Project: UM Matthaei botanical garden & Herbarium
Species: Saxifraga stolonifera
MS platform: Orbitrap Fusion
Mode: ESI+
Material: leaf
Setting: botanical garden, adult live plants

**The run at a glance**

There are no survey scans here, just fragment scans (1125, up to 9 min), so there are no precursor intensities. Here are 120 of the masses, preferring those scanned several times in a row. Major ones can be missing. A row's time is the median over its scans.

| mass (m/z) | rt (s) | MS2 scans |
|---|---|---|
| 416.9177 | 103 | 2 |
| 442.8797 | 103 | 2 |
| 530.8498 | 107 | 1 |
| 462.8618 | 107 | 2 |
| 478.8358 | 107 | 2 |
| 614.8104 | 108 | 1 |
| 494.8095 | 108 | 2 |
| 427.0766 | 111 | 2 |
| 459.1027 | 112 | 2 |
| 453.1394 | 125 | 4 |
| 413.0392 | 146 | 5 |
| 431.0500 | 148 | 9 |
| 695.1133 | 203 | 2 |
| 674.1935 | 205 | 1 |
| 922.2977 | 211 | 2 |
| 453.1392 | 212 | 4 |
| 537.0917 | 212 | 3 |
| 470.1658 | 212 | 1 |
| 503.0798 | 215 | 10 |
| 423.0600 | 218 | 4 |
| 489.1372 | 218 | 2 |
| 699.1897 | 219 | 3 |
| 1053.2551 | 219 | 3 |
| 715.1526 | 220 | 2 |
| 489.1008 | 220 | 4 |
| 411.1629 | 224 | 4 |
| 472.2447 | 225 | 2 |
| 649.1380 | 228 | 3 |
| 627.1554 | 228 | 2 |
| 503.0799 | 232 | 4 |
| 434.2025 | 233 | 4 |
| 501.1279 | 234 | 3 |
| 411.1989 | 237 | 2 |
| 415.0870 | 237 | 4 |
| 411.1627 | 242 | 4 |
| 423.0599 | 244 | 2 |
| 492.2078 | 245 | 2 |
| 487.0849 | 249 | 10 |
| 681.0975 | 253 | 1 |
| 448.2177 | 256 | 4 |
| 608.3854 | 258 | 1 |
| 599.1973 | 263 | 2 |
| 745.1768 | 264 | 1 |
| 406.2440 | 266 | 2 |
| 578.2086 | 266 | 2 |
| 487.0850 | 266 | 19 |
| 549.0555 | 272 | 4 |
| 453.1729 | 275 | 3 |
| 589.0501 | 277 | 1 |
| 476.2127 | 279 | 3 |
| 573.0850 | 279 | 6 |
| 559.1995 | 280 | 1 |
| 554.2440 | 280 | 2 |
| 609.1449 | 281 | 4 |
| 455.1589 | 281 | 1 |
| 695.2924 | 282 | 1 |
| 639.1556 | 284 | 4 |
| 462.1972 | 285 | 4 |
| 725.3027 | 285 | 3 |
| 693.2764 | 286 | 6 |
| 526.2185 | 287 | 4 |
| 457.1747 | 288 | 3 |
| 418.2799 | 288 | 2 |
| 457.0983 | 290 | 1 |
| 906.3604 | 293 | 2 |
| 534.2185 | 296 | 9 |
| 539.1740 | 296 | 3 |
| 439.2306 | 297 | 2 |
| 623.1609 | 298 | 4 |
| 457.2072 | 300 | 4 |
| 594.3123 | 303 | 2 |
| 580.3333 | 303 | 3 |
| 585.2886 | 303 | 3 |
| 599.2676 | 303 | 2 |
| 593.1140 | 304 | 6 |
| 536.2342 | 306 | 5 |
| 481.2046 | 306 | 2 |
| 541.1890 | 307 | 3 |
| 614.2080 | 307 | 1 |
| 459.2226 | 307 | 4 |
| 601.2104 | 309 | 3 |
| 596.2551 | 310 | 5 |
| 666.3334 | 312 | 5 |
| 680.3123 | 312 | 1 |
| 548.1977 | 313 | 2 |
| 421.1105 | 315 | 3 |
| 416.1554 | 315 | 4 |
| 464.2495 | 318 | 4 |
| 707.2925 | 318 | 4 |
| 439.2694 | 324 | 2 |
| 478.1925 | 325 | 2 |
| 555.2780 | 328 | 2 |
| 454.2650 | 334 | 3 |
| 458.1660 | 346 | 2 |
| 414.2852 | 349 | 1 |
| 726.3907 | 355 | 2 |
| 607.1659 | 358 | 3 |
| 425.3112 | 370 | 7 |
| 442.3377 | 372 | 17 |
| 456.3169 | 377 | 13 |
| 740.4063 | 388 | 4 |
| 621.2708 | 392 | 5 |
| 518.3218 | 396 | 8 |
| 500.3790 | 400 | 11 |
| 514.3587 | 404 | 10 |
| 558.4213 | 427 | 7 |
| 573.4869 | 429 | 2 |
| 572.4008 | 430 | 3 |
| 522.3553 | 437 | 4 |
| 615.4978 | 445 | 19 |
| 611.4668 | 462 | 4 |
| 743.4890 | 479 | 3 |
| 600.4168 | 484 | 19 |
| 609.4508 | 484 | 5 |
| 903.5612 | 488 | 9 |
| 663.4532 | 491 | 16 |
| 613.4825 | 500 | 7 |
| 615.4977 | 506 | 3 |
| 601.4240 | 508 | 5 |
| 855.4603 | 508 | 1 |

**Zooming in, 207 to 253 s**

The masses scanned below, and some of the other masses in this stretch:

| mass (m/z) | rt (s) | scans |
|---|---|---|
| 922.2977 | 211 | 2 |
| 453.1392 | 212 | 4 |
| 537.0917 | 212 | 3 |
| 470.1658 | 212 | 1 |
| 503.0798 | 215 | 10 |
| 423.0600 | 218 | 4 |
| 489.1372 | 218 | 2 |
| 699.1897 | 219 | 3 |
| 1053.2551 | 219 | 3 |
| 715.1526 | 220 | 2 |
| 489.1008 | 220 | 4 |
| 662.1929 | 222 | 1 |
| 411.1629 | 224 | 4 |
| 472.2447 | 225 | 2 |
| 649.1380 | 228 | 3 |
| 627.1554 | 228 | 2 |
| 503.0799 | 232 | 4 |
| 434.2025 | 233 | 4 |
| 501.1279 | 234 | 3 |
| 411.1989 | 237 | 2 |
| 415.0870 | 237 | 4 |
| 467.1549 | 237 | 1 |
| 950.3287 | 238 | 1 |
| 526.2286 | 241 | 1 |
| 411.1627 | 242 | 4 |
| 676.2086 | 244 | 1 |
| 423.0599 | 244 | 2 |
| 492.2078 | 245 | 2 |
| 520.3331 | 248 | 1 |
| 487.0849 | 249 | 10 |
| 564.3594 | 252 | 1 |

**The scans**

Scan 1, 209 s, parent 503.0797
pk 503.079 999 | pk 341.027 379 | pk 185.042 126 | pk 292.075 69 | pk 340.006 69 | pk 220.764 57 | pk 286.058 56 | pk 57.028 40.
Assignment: Ion C21H20NaO13+, likely [M+Na]+ of C21H20O13; structure open. Confidence 0.95.
Assigned peaks: 185.042: C6H10NaO5+ | 340.006: C13H8O11+• | 341.027: C15H10NaO8+ | 503.079: C21H20NaO13+ precursor

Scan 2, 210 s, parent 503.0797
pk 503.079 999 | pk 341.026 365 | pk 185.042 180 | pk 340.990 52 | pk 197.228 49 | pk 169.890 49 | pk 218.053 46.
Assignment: Ion C21H20NaO13+, likely [M+Na]+ of C21H20O13; structure open. Confidence 0.95.
Assigned peaks: 185.042: C6H10NaO5+ | 341.026: C15H10NaO8+ | 503.079: C21H20NaO13+ precursor
Chance of each structure for C21H20O13 [M+Na]+: Myricetin-3-O-galactoside, O=c1c(OC2OC(CO)C(O)C(O)C2O)c(-c2cc(O)c(O)c(O)c2)oc2cc(O)cc(O)c12: 33% | Gossypin, O=c1c(O)c(-c2ccc(O)c(O)c2)oc2c(OC3OC(CO)C(O)C(O)C3O)c(O)cc(O)c12: 4% | other: 63%

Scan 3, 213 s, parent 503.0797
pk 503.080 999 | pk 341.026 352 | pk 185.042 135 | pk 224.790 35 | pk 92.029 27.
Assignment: [M+Na]+ of C21H20O13; a weak lead is Myricetin-3-O-galactoside, O=c1c(OC2OC(CO)C(O)C(O)C2O)c(-c2cc(O)c(O)c(O)c2)oc2cc(O)cc(O)c12 or something close to it. Confidence 0.52.
Assigned peaks: 185.042: C6H10NaO5+ | 341.026: C15H10NaO8+ | 503.080: C21H20NaO13+ precursor
Chance of each structure for C21H20O13 [M+Na]+: Myricetin-3-O-galactoside, O=c1c(OC2OC(CO)C(O)C(O)C2O)c(-c2cc(O)c(O)c(O)c2)oc2cc(O)cc(O)c12: 41% | other: 59%

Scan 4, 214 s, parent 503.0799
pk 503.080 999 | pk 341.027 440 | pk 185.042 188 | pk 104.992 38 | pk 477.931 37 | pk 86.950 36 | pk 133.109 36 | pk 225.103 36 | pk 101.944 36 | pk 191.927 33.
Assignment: Ion C21H20NaO13+, likely [M+Na]+ of C21H20O13; structure open. Confidence 0.95.
Assigned peaks: 185.042: C6H10NaO5+ | 341.027: C15H10NaO8+ | 503.080: C21H20NaO13+ precursor

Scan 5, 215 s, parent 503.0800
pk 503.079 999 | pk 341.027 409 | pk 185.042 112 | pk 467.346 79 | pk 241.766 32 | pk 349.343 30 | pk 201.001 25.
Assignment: Ion formula C21H20NaO13+; adduct and structure open. Confidence 0.99.
Assigned peaks: 185.042: C6H10NaO5+ | 201.001: C5H6NaO7+ | 341.027: C15H10NaO8+ | 503.079: C21H20NaO13+ precursor
Chance of each structure for C21H20O13 [M+Na]+: Myricetin-3-O-galactoside, O=c1c(OC2OC(CO)C(O)C(O)C2O)c(-c2cc(O)c(O)c(O)c2)oc2cc(O)cc(O)c12: 21% | other: 79%

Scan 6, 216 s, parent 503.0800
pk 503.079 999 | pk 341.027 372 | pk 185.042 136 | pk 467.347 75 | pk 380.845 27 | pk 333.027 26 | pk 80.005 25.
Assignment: Ion formula C21H20NaO13+; adduct and structure open. Confidence 0.99.
Assigned peaks: 185.042: C6H10NaO5+ | 341.027: C15H10NaO8+ | 503.079: C21H20NaO13+ precursor
Chance of each structure for C21H20O13 [M+Na]+: Myricetin-3-O-galactoside, O=c1c(OC2OC(CO)C(O)C(O)C2O)c(-c2cc(O)c(O)c(O)c2)oc2cc(O)cc(O)c12: 21% | other: 79%

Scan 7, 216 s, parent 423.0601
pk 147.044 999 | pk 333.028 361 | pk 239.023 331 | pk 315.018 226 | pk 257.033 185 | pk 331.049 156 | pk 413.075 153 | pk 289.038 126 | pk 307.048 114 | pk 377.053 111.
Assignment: Probably not a sample metabolite as such: calcium adduct ion, CaC17H19O10+. Confidence 0.73.

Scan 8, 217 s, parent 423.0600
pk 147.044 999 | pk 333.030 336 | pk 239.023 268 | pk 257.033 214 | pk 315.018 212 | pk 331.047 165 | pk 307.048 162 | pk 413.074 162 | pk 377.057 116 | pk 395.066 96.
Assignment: Probably not a sample metabolite as such: calcium adduct ion, CaC17H19O10+. Confidence 0.73.

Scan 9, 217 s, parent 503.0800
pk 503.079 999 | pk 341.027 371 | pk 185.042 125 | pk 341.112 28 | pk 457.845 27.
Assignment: [M+Na]+ of C21H20O13; a weak lead is Myricetin-3-O-galactoside, O=c1c(OC2OC(CO)C(O)C(O)C2O)c(-c2cc(O)c(O)c(O)c2)oc2cc(O)cc(O)c12 or something close to it. Confidence 0.52.
Assigned peaks: 185.042: C6H10NaO5+ | 341.027: C15H10NaO8+ | 503.079: C21H20NaO13+ precursor
Chance of each structure for C21H20O13 [M+Na]+: Myricetin-3-O-galactoside, O=c1c(OC2OC(CO)C(O)C(O)C2O)c(-c2cc(O)c(O)c(O)c2)oc2cc(O)cc(O)c12: 47% | other: 53%

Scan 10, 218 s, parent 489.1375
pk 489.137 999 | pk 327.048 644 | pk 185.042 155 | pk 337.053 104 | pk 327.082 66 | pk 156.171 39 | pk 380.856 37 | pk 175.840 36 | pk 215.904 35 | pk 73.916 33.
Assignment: Ion C22H26NaO11+, likely [M+Na]+ of C22H26O11; structure open. Confidence 0.94.
Assigned peaks: 185.042: C6H10NaO5+ | 327.048: C15H12NaO7+ | 337.053: C13H14NaO9+ | 489.137: C22H26NaO11+ precursor

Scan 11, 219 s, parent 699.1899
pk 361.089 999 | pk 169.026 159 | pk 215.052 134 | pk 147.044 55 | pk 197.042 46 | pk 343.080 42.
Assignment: Ion formula C32H36NaO16+; adduct and structure open. Confidence 1.00.
Assigned peaks: 147.044: C9H7O2+ | 169.026: C9H6NaO2+ | 197.042: C7H10NaO5+ | 215.052: C7H12NaO6+ | 343.080: C16H16NaO7+ | 361.089: C16H18NaO8+

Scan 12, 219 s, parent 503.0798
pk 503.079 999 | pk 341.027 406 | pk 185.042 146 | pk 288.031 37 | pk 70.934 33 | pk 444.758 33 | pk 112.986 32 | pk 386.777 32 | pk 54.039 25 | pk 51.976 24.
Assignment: Ion C21H20NaO13+, likely [M+Na]+ of C21H20O13; structure open. Confidence 0.95.
Assigned peaks: 185.042: C6H10NaO5+ | 341.027: C15H10NaO8+ | 503.079: C21H20NaO13+ precursor
Chance of each structure for C21H20O13 [M+Na]+: Myricetin-3-O-galactoside, O=c1c(OC2OC(CO)C(O)C(O)C2O)c(-c2cc(O)c(O)c(O)c2)oc2cc(O)cc(O)c12: 47% | other: 53%

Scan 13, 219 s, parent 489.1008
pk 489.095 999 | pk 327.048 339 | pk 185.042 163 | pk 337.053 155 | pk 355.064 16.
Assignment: Neutral losses: C6H10O5 to 327.048. Candidate ion formulas, none certain: C21H22NaO12+ 0.67; C27H21O7S+ 0.14. Top candidate: [M+Na]+ of C21H22O12. Under C21H22NaO12+: fragments: 355.064 C13H16NaO10+, 337.053 C13H14NaO9+, 327.048 C15H12NaO7+, 185.042 C6H10NaO5+.

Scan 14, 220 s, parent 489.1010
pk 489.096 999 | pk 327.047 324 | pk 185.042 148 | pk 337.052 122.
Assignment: Candidate ion formulas, none certain: C15H25N2O14S+ 0.15.

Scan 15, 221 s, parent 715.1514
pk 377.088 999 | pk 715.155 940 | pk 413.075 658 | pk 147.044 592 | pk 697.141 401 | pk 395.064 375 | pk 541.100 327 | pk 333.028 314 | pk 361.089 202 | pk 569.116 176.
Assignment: Level 4: C28H34F3O16S+.
Assigned peaks: 147.044: C9H7O2+ | 697.141: C28H32F3O15S+ loss of H2O | 715.155: C28H34F3O16S+ precursor

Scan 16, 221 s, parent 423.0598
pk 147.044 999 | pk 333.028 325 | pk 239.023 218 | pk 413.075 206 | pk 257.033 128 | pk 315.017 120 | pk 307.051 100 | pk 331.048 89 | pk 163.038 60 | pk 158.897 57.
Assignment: Probably not a sample metabolite as such: calcium adduct ion, CaC17H19O10+. Confidence 0.73.

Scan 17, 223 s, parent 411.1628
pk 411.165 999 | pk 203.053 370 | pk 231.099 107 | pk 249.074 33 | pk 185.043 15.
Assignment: Ion formula C18H28NaO9+; adduct and structure open. A better scan would help confirm this. Confidence 0.90.
Assigned peaks: 185.043: C6H10NaO5+ | 203.053: C6H12NaO6+ | 231.099: C12H16NaO3+ | 249.074: C11H14NaO5+ | 411.165: C18H28NaO9+ precursor

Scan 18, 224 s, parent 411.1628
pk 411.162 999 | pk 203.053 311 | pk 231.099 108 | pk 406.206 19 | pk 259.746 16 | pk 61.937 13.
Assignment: Ion formula probably C18H28NaO9+. Confidence 0.88.
Assigned peaks: 203.053: C6H12NaO6+ | 231.099: C12H16NaO3+ | 411.162: C18H28NaO9+ precursor

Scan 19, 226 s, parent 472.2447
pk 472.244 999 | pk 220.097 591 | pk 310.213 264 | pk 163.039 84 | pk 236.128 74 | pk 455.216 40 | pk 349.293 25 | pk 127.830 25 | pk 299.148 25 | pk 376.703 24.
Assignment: Ion C25H34N3O6+, likely [M+H]+ of C25H33N3O6; structure open. Confidence 0.98. Likely class: Phenols.
Assigned peaks: 163.039: C9H7O3+ | 220.097: C12H14NO3+ | 236.128: C13H18NO3+ | 310.213: C16H28N3O3+ | 472.244: C25H34N3O6+ precursor
Chance of each structure for C25H33N3O6 [M+H]+: O=C(C=Cc1ccc(O)c(O)c1)NCCCNCCCCNC(=O)CCc1ccc(O)c(O)c1: 43% | NCCCNCCCCN(C(=O)C=Cc1ccc(O)c(O)c1)C(=O)CCc1ccc(O)c(O)c1: 3% | other: 54%

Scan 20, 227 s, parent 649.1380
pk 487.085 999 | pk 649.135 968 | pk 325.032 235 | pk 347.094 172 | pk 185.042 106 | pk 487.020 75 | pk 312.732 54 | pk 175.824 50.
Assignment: [M+Na]+ of C27H30O17; a weak lead is q-Gal-glu, O=c1c(OC2OC(CO)C(O)C(O)C2O)c(-c2ccc(O)c(O)c2)oc2cc(OC3OC(CO)C(O)C(O)C3O)cc(O)c12 or something close to it. Confidence 0.52.
Assigned peaks: 185.042: C6H10NaO5+ | 325.032: C15H10NaO7+ | 347.094: C12H20NaO10+ | 487.085: C21H20NaO12+ | 649.135: C27H30NaO17+ precursor
Chance of each structure for C27H30O17 [M+Na]+: q-Gal-glu, O=c1c(OC2OC(CO)C(O)C(O)C2O)c(-c2ccc(O)c(O)c2)oc2cc(OC3OC(CO)C(O)C(O)C3O)cc(O)c12: 10% | other: 90%

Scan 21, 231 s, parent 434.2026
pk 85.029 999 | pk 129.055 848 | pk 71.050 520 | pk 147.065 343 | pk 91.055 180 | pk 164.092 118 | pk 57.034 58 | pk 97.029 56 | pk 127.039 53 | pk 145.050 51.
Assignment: Ion C19H32NO10+, likely [M+NH4]+ of C19H28O10; structure open. Confidence 1.00. Likely class: Organooxygen compounds.
Assigned peaks: 57.034: C3H5O+ | 71.050: C4H7O+ | 85.029: C4H5O2+ | 91.055: C7H7+ | 97.029: C5H5O2+ | 127.039: C6H7O3+ | 129.055: C6H9O3+ | 145.050: C6H9O4+ | 147.065: C6H11O4+ | 164.092: C6H14NO4+
Chance of each structure for C19H28O10 [M+NH4]+: hydrangeifolin I, CC1OC(OCC2OC(OCc3ccccc3)C(O)C(O)C2O)C(O)C(O)C1O: 15% | CC1OC(OC2C(OCc3ccccc3)OC(CO)C(O)C2O)C(O)C(O)C1O: 12% | other: 73%

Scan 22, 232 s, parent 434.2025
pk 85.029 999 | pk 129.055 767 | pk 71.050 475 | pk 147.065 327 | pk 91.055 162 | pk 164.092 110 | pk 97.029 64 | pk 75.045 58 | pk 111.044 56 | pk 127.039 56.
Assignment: Ion C19H32NO10+, likely [M+NH4]+ of C19H28O10; structure open. Confidence 1.00.
Assigned peaks: 71.050: C4H7O+ | 75.045: C3H7O2+ | 85.029: C4H5O2+ | 91.055: C7H7+ | 97.029: C5H5O2+ | 111.044: C6H7O2+ | 127.039: C6H7O3+ | 129.055: C6H9O3+ | 147.065: C6H11O4+ | 164.092: C6H14NO4+
Chance of each structure for C19H28O10 [M+NH4]+: hydrangeifolin I, CC1OC(OCC2OC(OCc3ccccc3)C(O)C(O)C2O)C(O)C(O)C1O: 15% | CC1OC(OC2C(OCc3ccccc3)OC(CO)C(O)C2O)C(O)C(O)C1O: 12% | other: 73%

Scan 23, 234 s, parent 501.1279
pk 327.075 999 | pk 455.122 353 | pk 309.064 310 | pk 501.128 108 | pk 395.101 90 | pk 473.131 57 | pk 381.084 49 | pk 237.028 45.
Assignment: Neutral losses: CH2O2 to 455.122. Candidate ion formulas, none certain: C20H26N2O11P+ 0.09.

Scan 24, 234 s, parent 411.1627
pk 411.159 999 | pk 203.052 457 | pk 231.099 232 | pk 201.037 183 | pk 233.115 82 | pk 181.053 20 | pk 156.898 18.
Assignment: Neutral losses: C6H12O6 to 231.099.

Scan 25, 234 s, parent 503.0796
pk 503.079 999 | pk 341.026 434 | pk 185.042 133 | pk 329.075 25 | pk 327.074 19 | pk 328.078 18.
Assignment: Ion formula C21H20NaO13+; adduct and structure open.

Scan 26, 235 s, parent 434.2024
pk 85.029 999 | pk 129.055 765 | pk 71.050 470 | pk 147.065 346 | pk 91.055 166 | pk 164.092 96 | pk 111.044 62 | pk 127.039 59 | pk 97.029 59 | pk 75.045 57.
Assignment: Ion C19H32NO10+, likely [M+NH4]+ of C19H28O10; structure open. Confidence 1.00.
Assigned peaks: 71.050: C4H7O+ | 75.045: C3H7O2+ | 85.029: C4H5O2+ | 91.055: C7H7+ | 97.029: C5H5O2+ | 111.044: C6H7O2+ | 127.039: C6H7O3+ | 129.055: C6H9O3+ | 147.065: C6H11O4+ | 164.092: C6H14NO4+
Chance of each structure for C19H28O10 [M+NH4]+: hydrangeifolin I, CC1OC(OCC2OC(OCc3ccccc3)C(O)C(O)C2O)C(O)C(O)C1O: 15% | CC1OC(OC2C(OCc3ccccc3)OC(CO)C(O)C2O)C(O)C(O)C1O: 12% | other: 73%

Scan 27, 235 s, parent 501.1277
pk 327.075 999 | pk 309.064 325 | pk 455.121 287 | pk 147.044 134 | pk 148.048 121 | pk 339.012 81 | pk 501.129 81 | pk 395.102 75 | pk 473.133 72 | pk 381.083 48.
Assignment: Candidate ion formulas, none certain: C25H22N2NaO8+ 0.12.

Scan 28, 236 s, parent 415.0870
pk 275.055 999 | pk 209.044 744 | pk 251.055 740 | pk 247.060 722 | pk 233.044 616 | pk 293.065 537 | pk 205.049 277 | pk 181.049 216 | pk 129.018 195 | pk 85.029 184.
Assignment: Ion formula C17H19O12+; adduct and structure open. Confidence 1.00.
Assigned peaks: 85.029: C4H5O2+ | 129.018: C5H5O4+ | 181.049: C9H9O4+ | 205.049: C11H9O4+ | 209.044: C10H9O5+ | 233.044: C12H9O5+ | 247.060: C13H11O5+ | 251.055: C12H11O6+ | 275.055: C14H11O6+ | 293.065: C14H13O7+

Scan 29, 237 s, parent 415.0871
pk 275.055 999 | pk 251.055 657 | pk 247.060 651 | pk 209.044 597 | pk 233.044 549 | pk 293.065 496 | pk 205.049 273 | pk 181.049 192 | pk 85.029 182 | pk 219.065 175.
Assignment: Ion C17H19O12+, likely [M+H]+ of C17H18O12; structure open. Confidence 1.00.
Assigned peaks: 85.029: C4H5O2+ | 181.049: C9H9O4+ | 205.049: C11H9O4+ | 209.044: C10H9O5+ | 219.065: C12H11O4+ | 233.044: C12H9O5+ | 247.060: C13H11O5+ | 251.055: C12H11O6+ | 275.055: C14H11O6+ | 293.065: C14H13O7+
Chance of each structure for C17H18O12 [M+H]+: COc1c(O)cc2c(c1O)C1OC(COC(=O)CC(=O)O)C(O)C(O)C1OC2=O (in silico): 19% | other: 81%

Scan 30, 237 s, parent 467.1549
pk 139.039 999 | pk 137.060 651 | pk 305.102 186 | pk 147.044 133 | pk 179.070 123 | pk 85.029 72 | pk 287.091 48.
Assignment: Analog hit: Catechin 3-O-glucose | OCC1OC(OC2Cc3c(O)cc(O)cc3OC2c2ccc(O)c(O)c2)C(O)C(O)C1O | [M+H]+ | delta +14.0157 | +CH2. So [M+H]+ of C22H26O11. Probably one more CH2 (methylated form or homolog); the site is not known. The formula is firmer than the structure.
Assigned peaks: 85.029: C4H5O2+ | 137.060: C8H9O2+ | 139.039: C7H7O3+ | 147.044: C9H7O2+ | 179.070: C10H11O3+ | 287.091: C16H15O5+ | 305.102: C16H17O6+

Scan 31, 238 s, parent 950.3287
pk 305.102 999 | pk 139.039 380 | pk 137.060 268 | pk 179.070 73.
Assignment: Elutes with scan 30, and together they fit one molecule, C22H26O11, as [M+H]+ there and [2M+NH4]+ here. That would make the ion C44H56NO22+.
Assigned peaks: 137.060: C8H9O2+ | 139.039: C7H7O3+ | 179.070: C10H11O3+ | 305.102: C16H17O6+

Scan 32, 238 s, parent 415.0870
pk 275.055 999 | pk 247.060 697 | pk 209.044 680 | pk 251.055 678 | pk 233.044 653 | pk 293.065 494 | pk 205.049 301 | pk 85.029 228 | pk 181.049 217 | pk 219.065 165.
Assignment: Ion formula C17H19O12+; adduct and structure open. Confidence 1.00.
Assigned peaks: 85.029: C4H5O2+ | 181.049: C9H9O4+ | 205.049: C11H9O4+ | 209.044: C10H9O5+ | 219.065: C12H11O4+ | 233.044: C12H9O5+ | 247.060: C13H11O5+ | 251.055: C12H11O6+ | 275.055: C14H11O6+ | 293.065: C14H13O7+

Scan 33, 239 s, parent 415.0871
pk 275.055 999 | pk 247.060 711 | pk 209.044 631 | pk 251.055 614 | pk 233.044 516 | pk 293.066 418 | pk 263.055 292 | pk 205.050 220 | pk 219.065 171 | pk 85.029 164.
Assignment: Ion C17H19O12+, likely [M+H]+ of C17H18O12; structure open. Confidence 1.00.
Assigned peaks: 85.029: C4H5O2+ | 205.050: C11H9O4+ | 209.044: C10H9O5+ | 219.065: C12H11O4+ | 233.044: C12H9O5+ | 247.060: C13H11O5+ | 251.055: C12H11O6+ | 263.055: C13H11O6+ | 275.055: C14H11O6+ | 293.066: C14H13O7+
Chance of each structure for C17H18O12 [M+H]+: COc1c(O)cc2c(c1O)C1OC(COC(=O)CC(=O)O)C(O)C(O)C1OC2=O (in silico): 19% | other: 81%

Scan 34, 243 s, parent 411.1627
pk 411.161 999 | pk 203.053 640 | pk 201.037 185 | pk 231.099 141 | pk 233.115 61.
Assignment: Ion C18H28NaO9+, likely [M+Na]+ of C18H28O9; structure open. Confidence 0.99.
Assigned peaks: 201.037: C6H10NaO6+ | 203.053: C6H12NaO6+ | 231.099: C12H16NaO3+ | 233.115: C12H18NaO3+ | 411.161: C18H28NaO9+ precursor

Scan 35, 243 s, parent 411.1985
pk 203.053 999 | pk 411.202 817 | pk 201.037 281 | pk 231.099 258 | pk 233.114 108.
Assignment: Ion C19H32NaO8+, likely [M+Na]+ of C19H32O8; structure open. Confidence 0.96.
Assigned peaks: 201.037: C6H10NaO6+ | 203.053: C6H12NaO6+ | 231.099: C12H16NaO3+ | 411.202: C19H32NaO8+ precursor
Chance of each structure for C19H32O8 [M+Na]+: Dihydroroseoside, CC(C=CC1(O)C(C)CC(=O)CC1(C)C)OC1OC(CO)C(O)C(O)C1O: 12% | other: 88%

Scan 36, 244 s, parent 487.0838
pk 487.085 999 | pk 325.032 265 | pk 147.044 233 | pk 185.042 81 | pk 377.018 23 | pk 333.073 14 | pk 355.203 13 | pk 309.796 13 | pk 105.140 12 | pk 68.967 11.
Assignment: Ion formula C21H20NaO12+; adduct and structure open. May be an in-source fragment. Confidence 0.97.
Assigned peaks: 147.044: C9H7O2+ | 185.042: C6H10NaO5+ | 325.032: C15H10NaO7+ | 333.073: C18H14NaO5+ | 487.085: C21H20NaO12+ precursor

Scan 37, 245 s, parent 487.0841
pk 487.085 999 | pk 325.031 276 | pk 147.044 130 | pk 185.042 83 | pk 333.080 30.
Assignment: Ion formula C21H20NaO12+; adduct and structure open. Confidence 1.00.
Assigned peaks: 147.044: C9H7O2+ | 185.042: C6H10NaO5+ | 325.031: C15H10NaO7+ | 487.085: C21H20NaO12+ precursor
Chance of each structure for C21H20O12 [M+Na]+: Isoquercitroside, O=c1c(OC2OC(C(O)CO)C(O)C2O)c(-c2ccc(O)c(O)c2)oc2cc(O)cc(O)c12: 14% | Bractein, O=C1C(=Cc2cc(O)c(O)c(O)c2)Oc2cc(O)cc(OC3OC(CO)C(O)C(O)C3O)c21: 8% | other: 78%

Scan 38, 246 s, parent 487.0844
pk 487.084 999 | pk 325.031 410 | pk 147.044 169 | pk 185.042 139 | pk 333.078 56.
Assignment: Ion formula C21H20NaO12+; adduct and structure open. Confidence 1.00.
Assigned peaks: 147.044: C9H7O2+ | 185.042: C6H10NaO5+ | 325.031: C15H10NaO7+ | 487.084: C21H20NaO12+ precursor
Chance of each structure for C21H20O12 [M+Na]+: Isoquercitroside, O=c1c(OC2OC(C(O)CO)C(O)C2O)c(-c2ccc(O)c(O)c2)oc2cc(O)cc(O)c12: 14% | Bractein, O=C1C(=Cc2cc(O)c(O)c(O)c2)Oc2cc(O)cc(OC3OC(CO)C(O)C(O)C3O)c21: 8% | other: 78%

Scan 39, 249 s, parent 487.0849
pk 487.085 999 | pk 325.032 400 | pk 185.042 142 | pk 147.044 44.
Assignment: Ion formula C21H20NaO12+; adduct and structure open. Confidence 1.00.
Assigned peaks: 147.044: C9H7O2+ | 185.042: C6H10NaO5+ | 325.032: C15H10NaO7+ | 487.085: C21H20NaO12+ precursor
Chance of each structure for C21H20O12 [M+Na]+: Isoquercitroside, O=c1c(OC2OC(C(O)CO)C(O)C2O)c(-c2ccc(O)c(O)c2)oc2cc(O)cc(O)c12: 14% | Bractein, O=C1C(=Cc2cc(O)c(O)c(O)c2)Oc2cc(O)cc(OC3OC(CO)C(O)C(O)C3O)c21: 8% | other: 78%

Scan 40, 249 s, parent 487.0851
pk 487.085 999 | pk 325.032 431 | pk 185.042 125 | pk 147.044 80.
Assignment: Ion formula C21H20NaO12+; adduct and structure open. Confidence 1.00.
Assigned peaks: 147.044: C9H7O2+ | 185.042: C6H10NaO5+ | 325.032: C15H10NaO7+ | 487.085: C21H20NaO12+ precursor
Chance of each structure for C21H20O12 [M+Na]+: Isoquercitroside, O=c1c(OC2OC(C(O)CO)C(O)C2O)c(-c2ccc(O)c(O)c2)oc2cc(O)cc(O)c12: 14% | Bractein, O=C1C(=Cc2cc(O)c(O)c(O)c2)Oc2cc(O)cc(OC3OC(CO)C(O)C(O)C3O)c21: 8% | other: 78%

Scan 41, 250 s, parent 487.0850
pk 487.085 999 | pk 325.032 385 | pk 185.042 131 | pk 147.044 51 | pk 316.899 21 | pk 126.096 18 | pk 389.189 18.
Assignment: Ion formula C21H20NaO12+; adduct and structure open. Confidence 1.00.
Assigned peaks: 147.044: C9H7O2+ | 185.042: C6H10NaO5+ | 325.032: C15H10NaO7+ | 487.085: C21H20NaO12+ precursor
Chance of each structure for C21H20O12 [M+Na]+: Isoquercitroside, O=c1c(OC2OC(C(O)CO)C(O)C2O)c(-c2ccc(O)c(O)c2)oc2cc(O)cc(O)c12: 14% | Bractein, O=C1C(=Cc2cc(O)c(O)c(O)c2)Oc2cc(O)cc(OC3OC(CO)C(O)C(O)C3O)c21: 8% | other: 78%

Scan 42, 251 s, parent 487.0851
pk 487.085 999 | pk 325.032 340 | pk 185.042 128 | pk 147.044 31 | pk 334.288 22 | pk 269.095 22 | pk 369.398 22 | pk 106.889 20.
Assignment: Ion formula C21H20NaO12+; adduct and structure open. Confidence 1.00.
Assigned peaks: 147.044: C9H7O2+ | 185.042: C6H10NaO5+ | 269.095: C18H14NaO+ | 325.032: C15H10NaO7+ | 487.085: C21H20NaO12+ precursor
Chance of each structure for C21H20O12 [M+Na]+: Isoquercitroside, O=c1c(OC2OC(C(O)CO)C(O)C2O)c(-c2ccc(O)c(O)c2)oc2cc(O)cc(O)c12: 14% | Bractein, O=C1C(=Cc2cc(O)c(O)c(O)c2)Oc2cc(O)cc(OC3OC(CO)C(O)C(O)C3O)c21: 8% | other: 78%

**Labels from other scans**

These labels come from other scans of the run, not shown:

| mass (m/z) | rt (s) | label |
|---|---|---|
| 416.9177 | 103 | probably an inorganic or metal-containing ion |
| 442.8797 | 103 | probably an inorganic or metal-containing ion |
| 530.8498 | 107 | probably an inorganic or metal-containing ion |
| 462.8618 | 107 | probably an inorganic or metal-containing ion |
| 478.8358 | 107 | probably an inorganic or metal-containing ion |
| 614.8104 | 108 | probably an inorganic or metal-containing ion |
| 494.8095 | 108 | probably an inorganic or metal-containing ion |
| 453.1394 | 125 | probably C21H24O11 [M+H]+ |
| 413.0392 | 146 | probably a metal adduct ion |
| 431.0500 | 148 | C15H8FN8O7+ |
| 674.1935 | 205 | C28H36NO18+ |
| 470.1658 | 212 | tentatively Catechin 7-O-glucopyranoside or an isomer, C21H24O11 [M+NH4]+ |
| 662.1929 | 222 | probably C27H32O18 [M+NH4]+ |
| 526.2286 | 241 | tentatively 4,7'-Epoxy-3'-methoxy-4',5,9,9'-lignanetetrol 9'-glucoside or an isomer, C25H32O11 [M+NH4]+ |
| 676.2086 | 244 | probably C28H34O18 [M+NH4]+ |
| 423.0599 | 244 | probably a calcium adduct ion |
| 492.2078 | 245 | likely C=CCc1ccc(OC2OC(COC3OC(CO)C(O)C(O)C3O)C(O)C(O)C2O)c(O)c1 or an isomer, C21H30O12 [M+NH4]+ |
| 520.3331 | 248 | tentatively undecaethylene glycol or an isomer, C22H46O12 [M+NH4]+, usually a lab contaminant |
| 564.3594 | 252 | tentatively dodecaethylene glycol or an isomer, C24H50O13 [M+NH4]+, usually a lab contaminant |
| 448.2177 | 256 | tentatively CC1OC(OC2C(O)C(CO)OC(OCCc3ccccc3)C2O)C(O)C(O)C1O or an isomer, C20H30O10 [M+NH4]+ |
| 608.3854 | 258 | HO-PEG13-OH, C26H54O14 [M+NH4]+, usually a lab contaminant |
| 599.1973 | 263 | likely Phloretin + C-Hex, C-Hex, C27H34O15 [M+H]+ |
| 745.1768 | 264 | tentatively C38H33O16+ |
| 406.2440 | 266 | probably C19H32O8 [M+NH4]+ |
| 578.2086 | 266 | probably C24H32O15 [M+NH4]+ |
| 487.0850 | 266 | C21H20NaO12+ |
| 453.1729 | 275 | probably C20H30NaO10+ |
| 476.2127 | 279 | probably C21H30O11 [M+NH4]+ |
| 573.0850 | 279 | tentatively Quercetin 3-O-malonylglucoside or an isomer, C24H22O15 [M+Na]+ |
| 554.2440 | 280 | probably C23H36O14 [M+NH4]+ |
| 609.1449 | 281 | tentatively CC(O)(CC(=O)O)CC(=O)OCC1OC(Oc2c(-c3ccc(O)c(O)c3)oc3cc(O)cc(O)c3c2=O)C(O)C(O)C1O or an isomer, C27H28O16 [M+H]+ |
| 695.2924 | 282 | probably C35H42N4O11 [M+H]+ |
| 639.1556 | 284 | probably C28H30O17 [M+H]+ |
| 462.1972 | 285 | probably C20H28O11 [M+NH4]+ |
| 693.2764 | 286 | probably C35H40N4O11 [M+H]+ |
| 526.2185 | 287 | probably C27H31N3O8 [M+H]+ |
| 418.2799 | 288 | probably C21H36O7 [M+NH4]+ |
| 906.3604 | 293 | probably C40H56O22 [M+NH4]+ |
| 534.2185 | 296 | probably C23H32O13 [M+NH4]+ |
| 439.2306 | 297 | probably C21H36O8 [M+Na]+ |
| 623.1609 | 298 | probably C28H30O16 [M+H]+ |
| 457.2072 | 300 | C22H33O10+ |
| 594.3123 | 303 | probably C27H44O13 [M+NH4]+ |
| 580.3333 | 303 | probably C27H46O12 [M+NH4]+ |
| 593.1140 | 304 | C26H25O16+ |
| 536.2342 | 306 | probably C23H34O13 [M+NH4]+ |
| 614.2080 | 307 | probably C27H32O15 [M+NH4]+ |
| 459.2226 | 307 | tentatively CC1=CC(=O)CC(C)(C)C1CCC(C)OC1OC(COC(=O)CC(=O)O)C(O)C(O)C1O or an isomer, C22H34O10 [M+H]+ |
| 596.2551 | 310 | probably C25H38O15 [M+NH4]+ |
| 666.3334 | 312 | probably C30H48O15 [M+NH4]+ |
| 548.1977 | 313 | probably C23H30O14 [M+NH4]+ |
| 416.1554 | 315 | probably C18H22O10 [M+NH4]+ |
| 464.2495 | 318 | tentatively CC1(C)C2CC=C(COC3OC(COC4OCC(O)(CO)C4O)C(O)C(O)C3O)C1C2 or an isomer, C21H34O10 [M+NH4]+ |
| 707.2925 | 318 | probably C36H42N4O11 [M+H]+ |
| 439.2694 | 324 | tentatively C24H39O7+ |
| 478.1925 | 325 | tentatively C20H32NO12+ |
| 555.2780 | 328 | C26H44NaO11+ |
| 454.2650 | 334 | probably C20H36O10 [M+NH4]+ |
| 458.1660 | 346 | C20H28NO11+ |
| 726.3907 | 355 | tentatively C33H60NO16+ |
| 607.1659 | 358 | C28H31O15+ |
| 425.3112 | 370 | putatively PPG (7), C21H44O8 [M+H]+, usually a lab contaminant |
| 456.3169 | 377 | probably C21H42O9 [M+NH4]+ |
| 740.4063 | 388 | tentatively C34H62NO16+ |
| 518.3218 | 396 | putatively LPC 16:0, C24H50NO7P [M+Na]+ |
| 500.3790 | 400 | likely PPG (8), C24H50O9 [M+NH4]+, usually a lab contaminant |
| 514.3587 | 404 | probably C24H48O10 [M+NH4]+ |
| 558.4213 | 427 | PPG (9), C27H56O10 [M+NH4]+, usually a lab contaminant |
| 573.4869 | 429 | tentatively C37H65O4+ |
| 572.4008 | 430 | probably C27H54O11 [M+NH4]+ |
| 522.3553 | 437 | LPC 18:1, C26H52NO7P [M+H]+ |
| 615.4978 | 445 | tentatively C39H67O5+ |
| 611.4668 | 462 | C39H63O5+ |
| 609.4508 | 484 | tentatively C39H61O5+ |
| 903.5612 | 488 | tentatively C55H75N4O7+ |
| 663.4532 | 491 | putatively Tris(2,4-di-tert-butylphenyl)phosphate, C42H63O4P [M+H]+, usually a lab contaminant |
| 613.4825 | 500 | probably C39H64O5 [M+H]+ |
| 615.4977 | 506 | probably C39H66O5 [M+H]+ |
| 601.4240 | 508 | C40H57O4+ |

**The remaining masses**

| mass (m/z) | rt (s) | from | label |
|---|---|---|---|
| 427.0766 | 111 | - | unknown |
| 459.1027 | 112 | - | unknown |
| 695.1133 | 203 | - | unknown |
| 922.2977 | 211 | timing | probably [2M+NH4]+ of the molecule that gives 470.1658 (tentatively Catechin 7-O-glucopyranoside or an isomer) |
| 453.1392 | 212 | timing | probably [M+H]+ of the molecule that gives 470.1658 (tentatively Catechin 7-O-glucopyranoside or an isomer) |
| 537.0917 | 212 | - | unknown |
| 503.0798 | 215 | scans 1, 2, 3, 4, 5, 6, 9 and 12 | tentatively Myricetin-3-O-galactoside or an isomer, C21H20O13 [M+Na]+ |
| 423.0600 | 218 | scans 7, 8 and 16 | probably a calcium adduct ion |
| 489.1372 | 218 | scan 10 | probably C22H26O11 [M+Na]+ |
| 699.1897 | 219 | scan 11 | C32H36NaO16+ |
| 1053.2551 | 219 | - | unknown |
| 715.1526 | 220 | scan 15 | C28H34F3O16S+ |
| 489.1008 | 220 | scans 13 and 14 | unknown |
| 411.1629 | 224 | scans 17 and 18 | probably C18H28NaO9+ |
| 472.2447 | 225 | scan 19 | probably C25H33N3O6 [M+H]+ |
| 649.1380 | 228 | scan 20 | tentatively q-Gal-glu or an isomer, C27H30O17 [M+Na]+ |
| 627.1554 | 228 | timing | probably [M+H]+ of the molecule that gives 649.1380 (tentatively q-Gal-glu or an isomer) |
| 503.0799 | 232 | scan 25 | probably C21H20NaO13+ |
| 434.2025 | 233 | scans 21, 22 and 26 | probably C19H28O10 [M+NH4]+ |
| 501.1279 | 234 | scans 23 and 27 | unknown |
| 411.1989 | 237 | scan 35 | probably C19H32O8 [M+Na]+ |
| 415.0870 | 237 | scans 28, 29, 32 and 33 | probably C17H18O12 [M+H]+ |
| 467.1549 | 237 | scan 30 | probably C22H26O11 [M+H]+ |
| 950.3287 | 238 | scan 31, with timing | probably [2M+NH4]+ of the molecule that gives 467.1549 (C22H26O11) |
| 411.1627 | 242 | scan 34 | probably C18H28O9 [M+Na]+ |
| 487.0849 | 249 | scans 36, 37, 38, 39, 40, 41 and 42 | C21H20NaO12+ |
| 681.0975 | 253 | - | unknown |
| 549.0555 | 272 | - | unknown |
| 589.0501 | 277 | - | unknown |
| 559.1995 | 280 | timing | probably [M+Na]+ of the molecule that gives 554.2440 (C23H36O14) |
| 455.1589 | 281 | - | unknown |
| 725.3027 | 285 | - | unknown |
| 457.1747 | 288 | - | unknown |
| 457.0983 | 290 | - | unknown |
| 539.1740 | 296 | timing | probably [M+Na]+ of the molecule that gives 534.2185 (C23H32O13) |
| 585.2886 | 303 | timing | probably [M+Na]+ of the molecule that gives 580.3333 (C27H46O12) |
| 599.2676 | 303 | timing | probably [M+Na]+ of the molecule that gives 594.3123 (C27H44O13) |
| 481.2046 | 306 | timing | probably [M+Na]+ of the molecule that gives 459.2226 (C22H34O10) |
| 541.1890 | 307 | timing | probably [M+Na]+ of the molecule that gives 536.2342 (C23H34O13) |
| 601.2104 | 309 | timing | probably [M+Na]+ of the molecule that gives 596.2551 (C25H38O15) |
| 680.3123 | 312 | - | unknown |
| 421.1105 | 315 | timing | probably [M+Na]+ of the molecule that gives 416.1554 (C18H22O10) |
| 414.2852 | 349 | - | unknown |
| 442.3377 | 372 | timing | probably [M+NH4]+ of the molecule that gives 425.3112 (putatively PPG (7)), usually a lab contaminant |
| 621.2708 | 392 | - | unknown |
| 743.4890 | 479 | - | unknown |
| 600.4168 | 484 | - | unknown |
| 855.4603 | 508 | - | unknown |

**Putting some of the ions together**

- At 212 s, 3 masses probably come from one molecule, tentatively Catechin 7-O-glucopyranoside or an isomer (C21H24O11): 470.1658 [M+NH4]+, 453.1392 [M+H]+ and 922.2977 [2M+NH4]+.
- At 228 s, 2 masses probably come from one molecule, tentatively q-Gal-glu or an isomer (C27H30O17): 649.1380 [M+Na]+ and 627.1554 [M+H]+.
- At 237 s, 2 masses probably come from one molecule, C22H26O11: 467.1549 [M+H]+ and 950.3287 [2M+NH4]+.
- At 280 s, 2 masses probably come from one molecule, C23H36O14: 554.2440 [M+NH4]+ and 559.1995 [M+Na]+.
- At 296 s, 2 masses probably come from one molecule, C23H32O13: 534.2185 [M+NH4]+ and 539.1740 [M+Na]+.
- At 303 s, 2 masses probably come from one molecule, C27H44O13: 594.3123 [M+NH4]+ and 599.2676 [M+Na]+.
- At 303 s, 2 masses probably come from one molecule, C27H46O12: 580.3333 [M+NH4]+ and 585.2886 [M+Na]+.
- At 306 s, 2 masses probably come from one molecule, C23H34O13: 536.2342 [M+NH4]+ and 541.1890 [M+Na]+.
- At 307 s, 2 masses probably come from one molecule, tentatively CC1=CC(=O)CC(C)(C)C1CCC(C)OC1OC(COC(=O)CC(=O)O)C(O)C(O)C1O or an isomer (C22H34O10): 459.2226 [M+H]+ and 481.2046 [M+Na]+.
- At 310 s, 2 masses probably come from one molecule, C25H38O15: 596.2551 [M+NH4]+ and 601.2104 [M+Na]+.
- At 315 s, 2 masses probably come from one molecule, C18H22O10: 416.1554 [M+NH4]+ and 421.1105 [M+Na]+.
- At 370 s, 2 masses probably come from one molecule, putatively PPG (7) (C21H44O8), usually a lab contaminant: 425.3112 [M+H]+ and 442.3377 [M+NH4]+.